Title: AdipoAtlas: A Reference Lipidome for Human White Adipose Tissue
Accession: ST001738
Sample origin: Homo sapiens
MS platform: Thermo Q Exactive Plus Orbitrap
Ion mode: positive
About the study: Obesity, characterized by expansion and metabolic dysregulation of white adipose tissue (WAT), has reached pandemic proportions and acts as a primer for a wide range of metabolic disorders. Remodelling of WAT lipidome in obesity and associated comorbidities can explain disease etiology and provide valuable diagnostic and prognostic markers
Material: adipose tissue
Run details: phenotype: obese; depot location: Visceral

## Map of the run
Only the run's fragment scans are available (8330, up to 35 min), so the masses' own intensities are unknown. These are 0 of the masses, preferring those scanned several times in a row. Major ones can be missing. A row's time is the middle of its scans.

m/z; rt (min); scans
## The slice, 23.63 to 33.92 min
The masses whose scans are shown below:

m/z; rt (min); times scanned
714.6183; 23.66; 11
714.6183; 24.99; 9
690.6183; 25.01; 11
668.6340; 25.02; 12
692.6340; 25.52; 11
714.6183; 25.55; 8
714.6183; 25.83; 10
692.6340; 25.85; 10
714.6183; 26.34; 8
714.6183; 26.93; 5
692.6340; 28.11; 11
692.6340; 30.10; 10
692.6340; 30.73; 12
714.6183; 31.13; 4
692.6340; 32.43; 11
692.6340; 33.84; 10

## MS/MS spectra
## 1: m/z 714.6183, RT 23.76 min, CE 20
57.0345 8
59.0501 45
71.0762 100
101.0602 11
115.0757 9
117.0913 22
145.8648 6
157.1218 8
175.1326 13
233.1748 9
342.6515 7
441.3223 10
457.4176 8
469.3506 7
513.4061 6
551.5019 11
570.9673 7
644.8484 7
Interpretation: Ion formula probably C47H81NNaO2+. This ion alone may not settle the call. (p = 0.83).
Peaks:
513.4061 C35H54NaO+
157.1218 C9H17O2+
117.0913 C6H13O2+
115.0757 C6H11O2+
101.0602 C5H9O2+
59.0501 C3H7O+
57.0345 C3H5O+

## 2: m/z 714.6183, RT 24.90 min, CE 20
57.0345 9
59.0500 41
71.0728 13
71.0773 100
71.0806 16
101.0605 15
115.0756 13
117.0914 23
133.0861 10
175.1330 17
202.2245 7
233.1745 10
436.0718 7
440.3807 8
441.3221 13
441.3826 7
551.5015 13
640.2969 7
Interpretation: Ion formula probably C47H81NNaO2+. This ion alone may not settle the call. (p = 0.65).
Peaks:
117.0914 C6H13O2+
115.0756 C6H11O2+
101.0605 C5H9O2+
59.0500 C3H7O+
57.0345 C3H5O+

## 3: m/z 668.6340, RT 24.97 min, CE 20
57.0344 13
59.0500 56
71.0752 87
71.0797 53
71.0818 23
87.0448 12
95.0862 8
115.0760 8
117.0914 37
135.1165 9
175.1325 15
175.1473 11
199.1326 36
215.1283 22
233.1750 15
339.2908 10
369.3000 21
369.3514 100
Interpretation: Composition C45H82NO2+; not identified further. (p = 0.90). Likely class: Steroids and steroid derivatives. A better scan would help confirm this.
Peaks:
369.3514 C27H45+
175.1473 C13H19+
135.1165 C10H15+
117.0914 C6H13O2+
115.0760 C6H11O2+
95.0862 C7H11+
87.0448 C4H7O2+
59.0500 C3H7O+
57.0344 C3H5O+

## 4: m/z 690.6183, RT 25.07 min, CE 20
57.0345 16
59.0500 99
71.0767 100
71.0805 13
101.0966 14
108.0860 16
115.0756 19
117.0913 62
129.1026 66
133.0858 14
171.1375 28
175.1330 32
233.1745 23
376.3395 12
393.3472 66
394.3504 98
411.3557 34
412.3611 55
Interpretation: Composition C45H81NNaO2+; not identified further. This ion alone may not settle the call. (p = 0.96).
Peaks:
412.3611 C28H46NO+
411.3557 C27H48NaO+
394.3504 C28H44N+
171.1375 C10H19O2+
117.0913 C6H13O2+
115.0756 C6H11O2+
101.0966 C6H13O+
59.0500 C3H7O+
57.0345 C3H5O+

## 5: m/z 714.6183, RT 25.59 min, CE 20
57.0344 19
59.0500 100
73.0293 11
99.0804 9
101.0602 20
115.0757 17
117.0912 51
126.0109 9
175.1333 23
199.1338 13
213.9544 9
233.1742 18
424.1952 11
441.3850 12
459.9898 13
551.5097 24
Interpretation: Ion formula probably C47H81NNaO2+. This ion alone may not settle the call. (p = 0.56).
Peaks:
117.0912 C6H13O2+
115.0757 C6H11O2+
101.0602 C5H9O2+
99.0804 C6H11O+
73.0293 C3H5O2+
59.0500 C3H7O+
57.0344 C3H5O+

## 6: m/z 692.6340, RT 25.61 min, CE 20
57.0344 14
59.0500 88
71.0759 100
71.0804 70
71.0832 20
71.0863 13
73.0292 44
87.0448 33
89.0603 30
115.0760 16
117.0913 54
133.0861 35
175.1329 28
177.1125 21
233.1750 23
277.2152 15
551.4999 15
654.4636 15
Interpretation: Ion formula probably C47H82NO2+. A better scan would help confirm this.

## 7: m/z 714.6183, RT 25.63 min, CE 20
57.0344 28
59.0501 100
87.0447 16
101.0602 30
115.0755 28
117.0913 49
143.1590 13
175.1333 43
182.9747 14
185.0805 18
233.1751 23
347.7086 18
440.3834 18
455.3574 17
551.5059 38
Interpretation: Ion formula probably C47H81NNaO2+. This ion alone may not settle the call. (p = 0.59).
Peaks:
440.3834 C28H51NNaO+
117.0913 C6H13O2+
115.0755 C6H11O2+
101.0602 C5H9O2+
87.0447 C4H7O2+
59.0501 C3H7O+
57.0344 C3H5O+

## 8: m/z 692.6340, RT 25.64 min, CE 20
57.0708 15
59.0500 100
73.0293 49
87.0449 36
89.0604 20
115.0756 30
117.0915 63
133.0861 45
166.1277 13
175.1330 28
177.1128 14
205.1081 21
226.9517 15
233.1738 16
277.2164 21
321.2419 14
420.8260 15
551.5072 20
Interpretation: Ion formula probably C47H82NO2+. (p = 0.56).
Peaks:
277.2164 C18H29O2+
117.0915 C6H13O2+
115.0756 C6H11O2+
87.0449 C4H7O2+
73.0293 C3H5O2+
59.0500 C3H7O+
57.0708 C4H9+

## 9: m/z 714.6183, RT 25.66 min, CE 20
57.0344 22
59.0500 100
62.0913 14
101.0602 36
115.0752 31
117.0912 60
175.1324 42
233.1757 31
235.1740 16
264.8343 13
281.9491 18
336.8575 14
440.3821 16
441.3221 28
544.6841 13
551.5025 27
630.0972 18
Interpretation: Ion formula probably C47H81NNaO2+. This ion alone may not settle the call. (p = 0.58).
Peaks:
440.3821 C28H51NNaO+
117.0912 C6H13O2+
115.0752 C6H11O2+
101.0602 C5H9O2+
59.0500 C3H7O+
57.0344 C3H5O+

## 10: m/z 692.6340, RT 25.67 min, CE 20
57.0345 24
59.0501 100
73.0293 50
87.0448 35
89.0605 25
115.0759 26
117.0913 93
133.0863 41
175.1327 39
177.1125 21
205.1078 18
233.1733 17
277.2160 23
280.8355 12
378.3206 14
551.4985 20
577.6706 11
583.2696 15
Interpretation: Ion formula probably C47H82NO2+. (p = 0.56).
Peaks:
277.2160 C18H29O2+
117.0913 C6H13O2+
115.0759 C6H11O2+
87.0448 C4H7O2+
73.0293 C3H5O2+
59.0501 C3H7O+
57.0345 C3H5O+
Ranked candidates for C47H78O2 [M+NH4]+:
CCCCCC=CCC=CCC=CCCCCC(=O)OC1CCC2(C)C(=CCC3C2CCC2(C)C(C(C)CCC(CC)C(C)C)CCC32)C1 (0.06)
CCCCCC=CCC=CCC=CCC=CCCCC(=O)OC1CCC2(C)C(CCC3C2CCC2(C)C(C(C)CCCC(C)C)CCC32)C1 (0.05)
something else (0.89)

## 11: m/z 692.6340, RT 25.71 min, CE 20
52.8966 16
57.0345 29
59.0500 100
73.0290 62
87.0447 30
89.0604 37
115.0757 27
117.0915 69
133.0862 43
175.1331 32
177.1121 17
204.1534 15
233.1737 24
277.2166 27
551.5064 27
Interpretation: Ion formula probably C47H82NO2+. (p = 0.56).
Peaks:
277.2166 C18H29O2+
117.0915 C6H13O2+
115.0757 C6H11O2+
87.0447 C4H7O2+
73.0290 C3H5O2+
59.0500 C3H7O+
57.0345 C3H5O+

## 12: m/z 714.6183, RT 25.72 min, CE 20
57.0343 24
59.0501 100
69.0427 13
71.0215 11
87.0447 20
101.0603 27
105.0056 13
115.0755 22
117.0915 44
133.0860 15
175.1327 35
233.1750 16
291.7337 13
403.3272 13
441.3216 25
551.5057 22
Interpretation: Ion formula probably C47H81NNaO2+. This ion alone may not settle the call. (p = 0.53).
Peaks:
117.0915 C6H13O2+
115.0755 C6H11O2+
101.0603 C5H9O2+
87.0447 C4H7O2+
59.0501 C3H7O+
57.0343 C3H5O+

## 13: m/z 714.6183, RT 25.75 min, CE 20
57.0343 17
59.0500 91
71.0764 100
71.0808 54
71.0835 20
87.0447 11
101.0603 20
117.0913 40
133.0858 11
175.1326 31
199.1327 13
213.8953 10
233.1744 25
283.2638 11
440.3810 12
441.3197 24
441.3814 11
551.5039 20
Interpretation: Ion formula probably C47H81NNaO2+. This ion alone may not settle the call. (p = 0.59).
Peaks:
283.2638 C18H35O2+
117.0913 C6H13O2+
101.0603 C5H9O2+
87.0447 C4H7O2+
59.0500 C3H7O+
57.0343 C3H5O+

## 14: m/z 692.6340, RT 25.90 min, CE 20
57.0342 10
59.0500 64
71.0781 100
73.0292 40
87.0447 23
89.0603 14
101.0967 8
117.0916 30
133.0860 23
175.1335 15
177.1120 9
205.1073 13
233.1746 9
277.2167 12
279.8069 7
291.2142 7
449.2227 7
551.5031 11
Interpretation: Ion formula probably C47H82NO2+. (p = 0.60).
Peaks:
277.2167 C18H29O2+
117.0916 C6H13O2+
101.0967 C6H13O+
87.0447 C4H7O2+
73.0292 C3H5O2+
59.0500 C3H7O+
57.0342 C3H5O+
Ranked candidates for C47H78O2 [M+NH4]+:
CCC=CCC=CCC=CCCCCCCCCC(=O)OC1CCC2(C)C(=CCC3C2CCC2(C)C(C(C)CCC(C)C(C)C)CCC32)C1 (0.04)
CCCCCC=CCC=CCC=CCCCCC(=O)OC1CCC2(C)C(=CCC3C2CCC2(C)C(C(C)CCC(CC)C(C)C)CCC32)C1 (0.03)
something else (0.93)

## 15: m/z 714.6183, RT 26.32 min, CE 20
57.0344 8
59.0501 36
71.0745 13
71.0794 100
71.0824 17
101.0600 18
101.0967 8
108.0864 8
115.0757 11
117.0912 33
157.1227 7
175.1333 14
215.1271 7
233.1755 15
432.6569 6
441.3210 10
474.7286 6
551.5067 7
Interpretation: Ion formula probably C47H81NNaO2+. This ion alone may not settle the call. (p = 0.66).
Peaks:
157.1227 C9H17O2+
117.0912 C6H13O2+
115.0757 C6H11O2+
101.0967 C6H13O+
101.0600 C5H9O2+
59.0501 C3H7O+
57.0344 C3H5O+

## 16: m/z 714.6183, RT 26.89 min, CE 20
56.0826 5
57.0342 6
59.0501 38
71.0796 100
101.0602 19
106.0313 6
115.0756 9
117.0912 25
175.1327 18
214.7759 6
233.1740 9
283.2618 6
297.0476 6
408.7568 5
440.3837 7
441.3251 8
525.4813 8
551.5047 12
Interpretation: Ion formula probably C47H81NNaO2+. This ion alone may not settle the call. (p = 0.63).
Peaks:
440.3837 C28H51NNaO+
283.2618 C18H35O2+
117.0912 C6H13O2+
115.0756 C6H11O2+
101.0602 C5H9O2+
59.0501 C3H7O+
57.0342 C3H5O+

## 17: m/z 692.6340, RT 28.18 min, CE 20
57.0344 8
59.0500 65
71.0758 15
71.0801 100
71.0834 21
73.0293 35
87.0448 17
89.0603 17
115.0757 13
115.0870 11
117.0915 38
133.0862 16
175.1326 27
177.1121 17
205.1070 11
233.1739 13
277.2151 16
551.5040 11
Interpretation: Ion formula probably C47H82NO2+.

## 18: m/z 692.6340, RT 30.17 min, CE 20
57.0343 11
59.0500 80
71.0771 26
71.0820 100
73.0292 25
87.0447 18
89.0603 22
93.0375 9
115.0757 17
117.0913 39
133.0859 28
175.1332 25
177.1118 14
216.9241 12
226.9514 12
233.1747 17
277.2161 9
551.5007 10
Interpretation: Ion formula probably C47H82NO2+.

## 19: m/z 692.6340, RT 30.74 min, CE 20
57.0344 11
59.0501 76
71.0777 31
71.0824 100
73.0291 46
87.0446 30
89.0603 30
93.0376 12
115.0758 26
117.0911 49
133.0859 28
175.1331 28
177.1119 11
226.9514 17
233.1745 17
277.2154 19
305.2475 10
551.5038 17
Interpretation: Ion formula probably C47H82NO2+. (p = 0.71).
Peaks:
305.2475 C20H33O2+
277.2154 C18H29O2+
117.0911 C6H13O2+
115.0758 C6H11O2+
87.0446 C4H7O2+
73.0291 C3H5O2+
59.0501 C3H7O+
57.0344 C3H5O+

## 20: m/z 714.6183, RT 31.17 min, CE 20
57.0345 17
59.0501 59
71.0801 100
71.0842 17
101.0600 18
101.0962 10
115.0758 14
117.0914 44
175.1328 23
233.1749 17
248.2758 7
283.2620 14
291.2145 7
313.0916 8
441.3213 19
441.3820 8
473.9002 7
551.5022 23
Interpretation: Ion formula probably C47H81NNaO2+. This ion alone may not settle the call. (p = 0.56).
Peaks:
283.2620 C18H35O2+
117.0914 C6H13O2+
115.0758 C6H11O2+
101.0962 C6H13O+
101.0600 C5H9O2+
71.0842 C5H11+
59.0501 C3H7O+
57.0345 C3H5O+

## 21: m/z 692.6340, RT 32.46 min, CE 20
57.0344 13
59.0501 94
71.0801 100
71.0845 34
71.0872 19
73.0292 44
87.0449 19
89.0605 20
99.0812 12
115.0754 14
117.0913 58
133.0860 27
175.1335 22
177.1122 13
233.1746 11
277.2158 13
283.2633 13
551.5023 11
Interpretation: Ion formula probably C47H82NO2+. (p = 0.60).
Peaks:
283.2633 C18H35O2+
277.2158 C18H29O2+
117.0913 C6H13O2+
115.0754 C6H11O2+
99.0812 C6H11O+
87.0449 C4H7O2+
73.0292 C3H5O2+
71.0845 C5H11+
59.0501 C3H7O+
57.0344 C3H5O+
Ranked candidates for C47H78O2 [M+NH4]+:
CCC=CCC=CCC=CCCCCCCCCC(=O)OC1CCC2(C)C(=CCC3C2CCC2(C)C(C(C)CCC(C)C(C)C)CCC32)C1 (0.04)
CCCCCC=CCC=CCC=CCCCCC(=O)OC1CCC2(C)C(=CCC3C2CCC2(C)C(C(C)CCC(CC)C(C)C)CCC32)C1 (0.03)
something else (0.93)

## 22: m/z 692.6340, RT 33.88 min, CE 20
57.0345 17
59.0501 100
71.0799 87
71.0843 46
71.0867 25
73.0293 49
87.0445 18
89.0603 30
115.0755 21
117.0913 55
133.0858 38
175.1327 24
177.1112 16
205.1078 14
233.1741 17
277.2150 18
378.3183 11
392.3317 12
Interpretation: Ion formula probably C47H82NO2+. (p = 0.60).
Peaks:
392.3317 C28H42N+
378.3183 C27H40N+
277.2150 C18H29O2+
117.0913 C6H13O2+
115.0755 C6H11O2+
87.0445 C4H7O2+
73.0293 C3H5O2+
71.0867 C5H11+
71.0843 C5H11+
59.0501 C3H7O+
57.0345 C3H5O+
Ranked candidates for C47H78O2 [M+NH4]+:
CCC=CCC=CCC=CCCCCCCCCC(=O)OC1CCC2(C)C(=CCC3C2CCC2(C)C(C(C)CCC(C)C(C)C)CCC32)C1 (0.04)
CCCCCC=CCC=CCC=CCCCCC(=O)OC1CCC2(C)C(=CCC3C2CCC2(C)C(C(C)CCC(CC)C(C)C)CCC32)C1 (0.03)
something else (0.93)

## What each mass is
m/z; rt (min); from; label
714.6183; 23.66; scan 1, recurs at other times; tentatively C47H81NNaO2+ (perhaps background, or a peak's tail)
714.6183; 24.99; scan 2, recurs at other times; tentatively C47H81NNaO2+ (perhaps background, or a peak's tail)
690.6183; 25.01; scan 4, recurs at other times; probably C45H81NNaO2+ (perhaps background, or a peak's tail)
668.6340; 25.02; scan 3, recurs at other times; probably C45H82NO2+ (perhaps background, or a peak's tail)
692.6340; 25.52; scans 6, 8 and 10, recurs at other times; tentatively C47H82NO2+ (perhaps background, or a peak's tail)
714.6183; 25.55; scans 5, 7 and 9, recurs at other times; tentatively C47H81NNaO2+ (perhaps background, or a peak's tail)
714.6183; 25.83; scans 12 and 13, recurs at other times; tentatively C47H81NNaO2+ (perhaps background, or a peak's tail)
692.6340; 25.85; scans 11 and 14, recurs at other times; tentatively C47H82NO2+ (perhaps background, or a peak's tail)
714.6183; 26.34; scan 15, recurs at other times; tentatively C47H81NNaO2+ (perhaps background, or a peak's tail)
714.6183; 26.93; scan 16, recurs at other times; tentatively C47H81NNaO2+ (perhaps background, or a peak's tail)
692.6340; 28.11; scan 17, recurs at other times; tentatively C47H82NO2+ (perhaps background, or a peak's tail)
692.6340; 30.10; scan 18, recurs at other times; tentatively C47H82NO2+ (perhaps background, or a peak's tail)
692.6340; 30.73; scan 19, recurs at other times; tentatively C47H82NO2+ (perhaps background, or a peak's tail)
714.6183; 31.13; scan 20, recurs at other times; tentatively C47H81NNaO2+ (perhaps background, or a peak's tail)
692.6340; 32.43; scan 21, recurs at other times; tentatively C47H82NO2+ (perhaps background, or a peak's tail)
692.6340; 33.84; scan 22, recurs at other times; tentatively C47H82NO2+ (perhaps background, or a peak's tail)